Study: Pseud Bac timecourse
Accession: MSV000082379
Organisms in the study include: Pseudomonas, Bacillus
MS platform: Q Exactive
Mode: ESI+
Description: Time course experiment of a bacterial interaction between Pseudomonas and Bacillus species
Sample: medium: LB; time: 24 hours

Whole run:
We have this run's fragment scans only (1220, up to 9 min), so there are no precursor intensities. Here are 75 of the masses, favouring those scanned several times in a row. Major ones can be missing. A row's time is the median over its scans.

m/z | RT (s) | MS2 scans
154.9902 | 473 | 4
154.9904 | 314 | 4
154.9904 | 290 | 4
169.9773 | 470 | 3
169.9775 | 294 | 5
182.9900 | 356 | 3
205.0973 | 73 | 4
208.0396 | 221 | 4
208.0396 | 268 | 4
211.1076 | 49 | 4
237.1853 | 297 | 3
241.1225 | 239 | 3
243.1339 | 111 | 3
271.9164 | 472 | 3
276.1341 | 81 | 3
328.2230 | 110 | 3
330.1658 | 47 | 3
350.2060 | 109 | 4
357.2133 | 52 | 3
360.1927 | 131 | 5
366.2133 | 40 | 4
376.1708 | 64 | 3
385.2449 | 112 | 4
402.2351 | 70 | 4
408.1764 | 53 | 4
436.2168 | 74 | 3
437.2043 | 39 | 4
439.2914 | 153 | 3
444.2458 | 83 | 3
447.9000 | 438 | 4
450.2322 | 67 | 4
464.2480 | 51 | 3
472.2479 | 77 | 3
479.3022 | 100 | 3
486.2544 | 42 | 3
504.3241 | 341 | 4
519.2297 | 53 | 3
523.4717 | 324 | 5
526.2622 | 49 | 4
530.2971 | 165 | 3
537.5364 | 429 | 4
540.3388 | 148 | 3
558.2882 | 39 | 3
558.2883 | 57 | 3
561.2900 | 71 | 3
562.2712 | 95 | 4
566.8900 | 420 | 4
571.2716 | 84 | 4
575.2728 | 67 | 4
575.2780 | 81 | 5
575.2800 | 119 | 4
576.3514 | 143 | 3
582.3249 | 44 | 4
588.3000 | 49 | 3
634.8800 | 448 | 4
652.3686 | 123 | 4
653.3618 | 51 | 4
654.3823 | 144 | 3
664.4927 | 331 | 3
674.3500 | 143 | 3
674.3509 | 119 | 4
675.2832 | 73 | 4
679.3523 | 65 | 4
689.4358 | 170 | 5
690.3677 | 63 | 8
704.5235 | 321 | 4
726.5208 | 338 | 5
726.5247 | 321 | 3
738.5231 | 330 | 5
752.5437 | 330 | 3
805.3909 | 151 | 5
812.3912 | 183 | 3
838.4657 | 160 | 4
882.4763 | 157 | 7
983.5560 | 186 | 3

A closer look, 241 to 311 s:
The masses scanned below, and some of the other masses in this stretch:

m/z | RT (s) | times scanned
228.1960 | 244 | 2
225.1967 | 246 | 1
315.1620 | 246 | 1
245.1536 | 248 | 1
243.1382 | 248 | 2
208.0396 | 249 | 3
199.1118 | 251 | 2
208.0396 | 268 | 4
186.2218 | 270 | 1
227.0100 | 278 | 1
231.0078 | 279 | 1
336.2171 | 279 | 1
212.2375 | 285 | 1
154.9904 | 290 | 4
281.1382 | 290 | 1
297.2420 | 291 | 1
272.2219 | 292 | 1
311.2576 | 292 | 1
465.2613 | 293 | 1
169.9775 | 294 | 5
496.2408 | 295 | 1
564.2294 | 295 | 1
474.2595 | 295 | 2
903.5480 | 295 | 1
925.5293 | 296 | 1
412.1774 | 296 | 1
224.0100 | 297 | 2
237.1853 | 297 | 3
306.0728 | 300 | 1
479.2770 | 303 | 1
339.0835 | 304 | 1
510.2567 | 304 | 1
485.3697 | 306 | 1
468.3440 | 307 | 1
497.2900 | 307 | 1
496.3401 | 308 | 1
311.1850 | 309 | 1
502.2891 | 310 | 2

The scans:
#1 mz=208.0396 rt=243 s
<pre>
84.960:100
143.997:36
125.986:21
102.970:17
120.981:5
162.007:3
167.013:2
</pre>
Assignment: Probably not a sample metabolite as such: calcium adduct ion, CaC7H10N3O2+. (p = 0.80)

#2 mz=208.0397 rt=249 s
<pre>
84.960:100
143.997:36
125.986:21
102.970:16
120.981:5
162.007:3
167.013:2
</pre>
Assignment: Probably not a sample metabolite as such: calcium adduct ion, CaC7H10N3O2+. (p = 0.80)

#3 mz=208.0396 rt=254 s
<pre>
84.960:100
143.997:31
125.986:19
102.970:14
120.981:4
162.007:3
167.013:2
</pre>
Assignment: Probably not a sample metabolite as such: calcium adduct ion, CaC7H10N3O2+. (p = 0.80)

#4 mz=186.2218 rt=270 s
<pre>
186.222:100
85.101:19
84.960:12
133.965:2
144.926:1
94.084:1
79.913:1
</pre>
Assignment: Composition C12H28N+; not identified further. (p = 0.99). Likely class: Organonitrogen compounds.
Peak assignments: m/z 186.222 C12H28N+ (precursor) | m/z 85.101 C6H13+ loss of C6H15N

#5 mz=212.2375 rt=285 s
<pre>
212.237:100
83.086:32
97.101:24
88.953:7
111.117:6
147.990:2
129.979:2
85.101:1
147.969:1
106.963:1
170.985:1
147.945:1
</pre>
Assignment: Composition C14H30N+; not identified further. (p = 1.00).
Peak assignments: m/z 212.237 C14H30N+ (precursor) | m/z 111.117 C8H15+ loss of C6H15N | m/z 97.101 C7H13+ loss of C7H17N | m/z 85.101 C6H13+ loss of C8H17N | m/z 83.086 C6H11+ loss of C8H19N

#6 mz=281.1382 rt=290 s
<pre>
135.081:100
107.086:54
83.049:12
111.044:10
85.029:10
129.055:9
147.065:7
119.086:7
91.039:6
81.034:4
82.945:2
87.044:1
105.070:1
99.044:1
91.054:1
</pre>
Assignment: Composition C15H21O5+; not identified further. (p = 0.99).
Candidates for C15H22O6 [M+H-H2O]+, with the chance of each: Cc1ccc(C2OC(CO)C(O)C(C(O)CO)O2)cc1C 9% | Cc1ccc(C2OCC(O)C(C(O)C(O)CO)O2)c(C)c1 5% | something else 86%
Peak assignments: m/z 147.065 C6H11O4+ loss of C9H10O | m/z 135.081 C9H11O+ loss of C6H10O4 | m/z 129.055 C6H9O3+ loss of C9H12O2 | m/z 119.086 C9H11+ loss of C6H10O5 | m/z 111.044 C6H7O2+ loss of C9H14O3 | m/z 107.086 C8H11+ loss of C7H10O5 | m/z 91.039 C3H7O3+ loss of C12H14O2 | m/z 85.029 C4H5O2+ loss of C11H16O3 | m/z 83.049 C5H7O+ loss of C10H14O4

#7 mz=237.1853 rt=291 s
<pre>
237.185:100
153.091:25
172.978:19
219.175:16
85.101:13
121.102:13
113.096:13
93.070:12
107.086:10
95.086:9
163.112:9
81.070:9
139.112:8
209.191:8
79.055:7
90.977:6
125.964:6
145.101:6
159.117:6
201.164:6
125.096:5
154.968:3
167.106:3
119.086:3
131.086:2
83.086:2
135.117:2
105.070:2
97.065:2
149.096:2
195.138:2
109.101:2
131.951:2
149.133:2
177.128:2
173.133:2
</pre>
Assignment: Composition C15H25O2+; not identified further. (p = 1.00).
Peak assignments: m/z 237.185 C15H25O2+ (precursor) | m/z 219.175 C15H23O+ loss of H2O | m/z 209.191 C14H25O+ loss of CO | m/z 201.164 C15H21+ loss of 2 H2O | m/z 195.138 C12H19O2+ loss of C3H6 | m/z 173.133 C13H17+ | m/z 167.106 C10H15O2+ loss of C5H10 | m/z 163.112 C11H15O+ loss of C4H10O | m/z 159.117 C12H15+ | m/z 153.091 C9H13O2+ loss of C6H12 | m/z 149.133 C11H17+ loss of C4H8O2 | m/z 149.096 C10H13O+ loss of C5H12O | m/z 139.112 C9H15O+ loss of C6H10O | m/z 135.117 C10H15+ loss of C5H10O2 | m/z 125.096 C8H13O+ loss of C7H12O | m/z 121.102 C9H13+ loss of C6H12O2 | m/z 119.086 C9H11+ loss of C6H14O2 | m/z 113.096 C7H13O+ loss of C8H12O | m/z 109.101 C8H13+ loss of C7H12O2 | m/z 107.086 C8H11+ loss of C7H14O2 | m/z 105.070 C8H9+ loss of C7H16O2 | m/z 97.065 C6H9O+ loss of C9H16O | m/z 95.086 C7H11+ loss of C8H14O2 | m/z 93.070 C7H9+ loss of C8H16O2 | m/z 85.101 C6H13+ loss of C9H12O2 | m/z 83.086 C6H11+ loss of C9H14O2 | m/z 81.070 C6H9+ loss of C9H16O2 | m/z 79.055 C6H7+ loss of C9H18O2

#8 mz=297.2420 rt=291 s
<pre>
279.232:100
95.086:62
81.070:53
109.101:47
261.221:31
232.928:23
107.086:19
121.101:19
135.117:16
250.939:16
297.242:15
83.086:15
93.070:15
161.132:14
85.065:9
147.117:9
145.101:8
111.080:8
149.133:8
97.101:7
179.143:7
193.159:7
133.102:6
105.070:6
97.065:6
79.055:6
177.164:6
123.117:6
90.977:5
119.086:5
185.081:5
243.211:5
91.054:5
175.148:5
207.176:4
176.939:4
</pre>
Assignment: Composition C18H33O3+; not identified further. (p = 1.00).
Peak assignments: m/z 297.242 C18H33O3+ (precursor) | m/z 279.232 C18H31O2+ loss of H2O | m/z 261.221 C18H29O+ loss of 2 H2O | m/z 243.211 C18H27+ loss of 3 H2O | m/z 193.159 C13H21O+ loss of C5H12O2 | m/z 179.143 C12H19O+ loss of C6H14O2 | m/z 177.164 C13H21+ loss of C5H12O3 | m/z 161.132 C12H17+ | m/z 149.133 C11H17+ loss of C7H16O3 | m/z 147.117 C11H15+ | m/z 145.101 C11H13+ | m/z 135.117 C10H15+ loss of C8H18O3 | m/z 133.102 C10H13+ | m/z 123.117 C9H15+ loss of C9H18O3 | m/z 121.101 C9H13+ loss of C9H20O3 | m/z 119.086 C9H11+ | m/z 111.080 C7H11O+ loss of C11H22O2 | m/z 109.101 C8H13+ loss of C10H20O3 | m/z 107.086 C8H11+ loss of C10H22O3 | m/z 105.070 C8H9+ | m/z 97.101 C7H13+ | m/z 97.065 C6H9O+ | m/z 95.086 C7H11+ | m/z 93.070 C7H9+ | m/z 91.054 C7H7+ | m/z 85.065 C5H9O+ | m/z 83.086 C6H11+ | m/z 81.070 C6H9+ | m/z 79.055 C6H7+

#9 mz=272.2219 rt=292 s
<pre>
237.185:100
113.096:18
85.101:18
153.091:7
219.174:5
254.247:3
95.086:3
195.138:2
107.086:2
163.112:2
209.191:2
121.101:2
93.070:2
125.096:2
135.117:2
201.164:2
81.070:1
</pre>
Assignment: Ion C15H30NO3+, likely [M+NH4]+ of C15H26O3; structure open. (p = 0.98).
Peak assignments: m/z 237.185 C15H25O2+ loss of H2O + NH3 | m/z 219.174 C15H23O+ loss of 2 H2O + NH3 | m/z 113.096 C7H13O+ loss of C8H17NO2 | m/z 85.101 C6H13+ loss of C9H17NO3

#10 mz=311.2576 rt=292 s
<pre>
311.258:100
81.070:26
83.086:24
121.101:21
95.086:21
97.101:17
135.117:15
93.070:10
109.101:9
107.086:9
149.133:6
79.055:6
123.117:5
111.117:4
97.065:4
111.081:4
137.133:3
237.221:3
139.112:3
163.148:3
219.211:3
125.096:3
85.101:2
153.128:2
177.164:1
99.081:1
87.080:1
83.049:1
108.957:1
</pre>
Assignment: Composition C19H35O3+; not identified further. (p = 1.00). Likely class: Glycerolipids.
Peak assignments: m/z 311.258 C19H35O3+ (precursor) | m/z 237.221 C16H29O+ loss of C3H6O2 | m/z 219.211 C16H27+ loss of C3H8O3 | m/z 163.148 C12H19+ loss of C7H16O3 | m/z 153.128 C10H17O+ loss of C9H18O2 | m/z 149.133 C11H17+ loss of C8H18O3 | m/z 139.112 C9H15O+ loss of C10H20O2 | m/z 137.133 C10H17+ loss of C9H18O3 | m/z 135.117 C10H15+ loss of C9H20O3 | m/z 125.096 C8H13O+ loss of C11H22O2 | m/z 123.117 C9H15+ loss of C10H20O3 | m/z 121.101 C9H13+ loss of C10H22O3 | m/z 111.117 C8H15+ | m/z 111.081 C7H11O+ | m/z 109.101 C8H13+ | m/z 107.086 C8H11+ | m/z 97.101 C7H13+ | m/z 97.065 C6H9O+ | m/z 95.086 C7H11+ | m/z 93.070 C7H9+ | m/z 85.101 C6H13+ | m/z 83.086 C6H11+ | m/z 81.070 C6H9+ | m/z 79.055 C6H7+

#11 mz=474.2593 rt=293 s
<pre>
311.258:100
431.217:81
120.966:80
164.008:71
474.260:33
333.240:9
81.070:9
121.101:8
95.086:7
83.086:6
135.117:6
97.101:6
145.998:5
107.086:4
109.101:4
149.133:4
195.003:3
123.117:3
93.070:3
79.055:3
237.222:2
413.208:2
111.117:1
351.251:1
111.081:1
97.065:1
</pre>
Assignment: Ion C21H42NNaO7P+, likely [M+Na]+ of C21H42NO7P; structure open. (p = 0.99). Likely class: Glycerophospholipids.
Peak assignments: m/z 474.260 C21H42NNaO7P+ (precursor) | m/z 431.217 C19H37NaO7P+ loss of C2H5N | m/z 333.240 C19H34NaO3+ loss of C2H8NO4P | m/z 311.258 C19H35O3+ loss of C2H7NNaO4P | m/z 164.008 C2H8NNaO4P+ | m/z 145.998 C2H6NNaO3P+ | m/z 135.117 C10H15+ | m/z 121.101 C9H13+ | m/z 107.086 C8H11+ | m/z 97.101 C7H13+ | m/z 95.086 C7H11+ | m/z 83.086 C6H11+ | m/z 81.070 C6H9+

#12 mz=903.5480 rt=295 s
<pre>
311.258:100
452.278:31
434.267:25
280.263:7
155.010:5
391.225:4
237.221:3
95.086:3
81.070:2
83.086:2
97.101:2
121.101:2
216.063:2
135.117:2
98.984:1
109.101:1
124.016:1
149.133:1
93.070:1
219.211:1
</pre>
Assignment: Elutes with scan 11, and the two masses fit one molecule, C21H42NO7P, as [M+Na]+ there and [2M+H]+ here. The ion is then C42H85N2O14P2+.
Peak assignments: m/z 311.258 C19H35O3+ | m/z 280.263 C18H34NO+ | m/z 155.010 C3H8O5P+

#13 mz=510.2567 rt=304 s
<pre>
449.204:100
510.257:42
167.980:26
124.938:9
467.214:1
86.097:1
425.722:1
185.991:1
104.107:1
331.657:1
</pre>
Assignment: Tentative formulas, best first: C21H41N3O9P+, score 0.24.

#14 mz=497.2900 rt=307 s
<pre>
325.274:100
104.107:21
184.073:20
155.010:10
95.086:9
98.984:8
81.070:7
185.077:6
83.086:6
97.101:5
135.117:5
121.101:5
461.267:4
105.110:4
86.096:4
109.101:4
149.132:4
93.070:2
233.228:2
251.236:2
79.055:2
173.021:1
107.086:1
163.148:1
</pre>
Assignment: A weak lead: LPG 17:1, C23H45O9P, [M+H]+. (p = 0.57).
Peak assignments: m/z 461.267 C23H42O7P+ loss of 2 H2O | m/z 325.274 C20H37O3+ loss of C3H9O6P | m/z 155.010 C3H8O5P+ | m/z 135.117 C10H15+ | m/z 121.101 C9H13+ | m/z 98.984 H4O4P+ | m/z 97.101 C7H13+ | m/z 95.086 C7H11+ | m/z 83.086 C6H11+ | m/z 81.070 C6H9+

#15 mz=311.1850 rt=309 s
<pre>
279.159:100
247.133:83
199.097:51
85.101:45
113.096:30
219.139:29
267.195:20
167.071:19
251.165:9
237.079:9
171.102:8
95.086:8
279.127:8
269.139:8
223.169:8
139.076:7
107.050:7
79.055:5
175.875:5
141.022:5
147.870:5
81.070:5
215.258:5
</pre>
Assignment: Tentative composition C17H27O5+. This ion alone may not settle the call. (p = 0.58).
Peak assignments: m/z 279.159 C16H23O4+ loss of CH4O | m/z 269.139 C14H21O5+ loss of C3H6 | m/z 267.195 C16H27O3+ loss of CO2 | m/z 251.165 C15H23O3+ loss of C2H4O2 | m/z 247.133 C15H19O3+ | m/z 223.169 C14H23O2+ loss of C3H4O3 | m/z 219.139 C14H19O2+ loss of C3H8O3 | m/z 199.097 C10H15O4+ loss of C7H12O | m/z 171.102 C9H15O3+ loss of C8H12O2 | m/z 167.071 C9H11O3+ loss of C8H16O2 | m/z 139.076 C8H11O2+ loss of C9H16O3 | m/z 113.096 C7H13O+ loss of C10H14O4 | m/z 107.050 C7H7O+ | m/z 95.086 C7H11+ | m/z 85.101 C6H13+ | m/z 81.070 C6H9+ | m/z 79.055 C6H7+

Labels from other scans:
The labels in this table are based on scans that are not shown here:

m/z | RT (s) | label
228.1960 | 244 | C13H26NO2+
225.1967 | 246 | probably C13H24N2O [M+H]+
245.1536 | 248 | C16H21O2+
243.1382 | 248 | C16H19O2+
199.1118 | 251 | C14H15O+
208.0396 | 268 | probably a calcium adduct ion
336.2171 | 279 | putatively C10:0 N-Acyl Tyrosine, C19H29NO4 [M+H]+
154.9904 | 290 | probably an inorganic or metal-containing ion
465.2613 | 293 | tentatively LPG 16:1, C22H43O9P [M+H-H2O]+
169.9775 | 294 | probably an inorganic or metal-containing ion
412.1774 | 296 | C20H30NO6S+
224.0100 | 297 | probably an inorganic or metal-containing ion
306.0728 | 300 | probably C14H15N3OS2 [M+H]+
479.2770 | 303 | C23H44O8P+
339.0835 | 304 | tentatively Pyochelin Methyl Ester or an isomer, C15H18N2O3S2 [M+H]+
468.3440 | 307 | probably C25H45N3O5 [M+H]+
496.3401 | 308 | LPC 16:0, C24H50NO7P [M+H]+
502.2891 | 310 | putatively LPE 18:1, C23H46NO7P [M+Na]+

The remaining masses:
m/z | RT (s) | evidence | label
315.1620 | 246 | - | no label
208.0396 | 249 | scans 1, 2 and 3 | probably a calcium adduct ion
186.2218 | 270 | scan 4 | C12H28N+
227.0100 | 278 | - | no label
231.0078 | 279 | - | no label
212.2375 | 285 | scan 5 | C14H30N+
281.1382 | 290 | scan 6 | C15H21O5+
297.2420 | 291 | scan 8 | C18H33O3+
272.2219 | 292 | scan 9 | probably C15H26O3 [M+NH4]+
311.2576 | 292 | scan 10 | C19H35O3+
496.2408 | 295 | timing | probably [M+2Na-H]+ of the molecule that gives 474.2595 (C21H42NO7P)
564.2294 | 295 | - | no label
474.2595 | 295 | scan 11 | probably C21H42NO7P [M+Na]+
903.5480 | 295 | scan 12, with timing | probably [2M+H]+ of the molecule that gives 474.2595 (C21H42NO7P)
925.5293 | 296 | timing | probably [2M+Na]+ of the molecule that gives 474.2595 (C21H42NO7P)
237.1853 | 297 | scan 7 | C15H25O2+
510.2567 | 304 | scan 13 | no label
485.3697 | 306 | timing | probably [M+NH4]+ of the molecule that gives 468.3440 (C25H45N3O5)
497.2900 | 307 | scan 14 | tentatively LPG 17:1, C23H45O9P [M+H]+
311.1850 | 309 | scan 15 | tentatively C17H27O5+

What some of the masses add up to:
- At 295 s, 4 masses probably come from one molecule, C21H42NO7P: 474.2595 [M+Na]+, 496.2408 [M+2Na-H]+, 903.5480 [2M+H]+ and 925.5293 [2M+Na]+.
- At 307 s, 2 masses probably come from one molecule, C25H45N3O5: 468.3440 [M+H]+ and 485.3697 [M+NH4]+.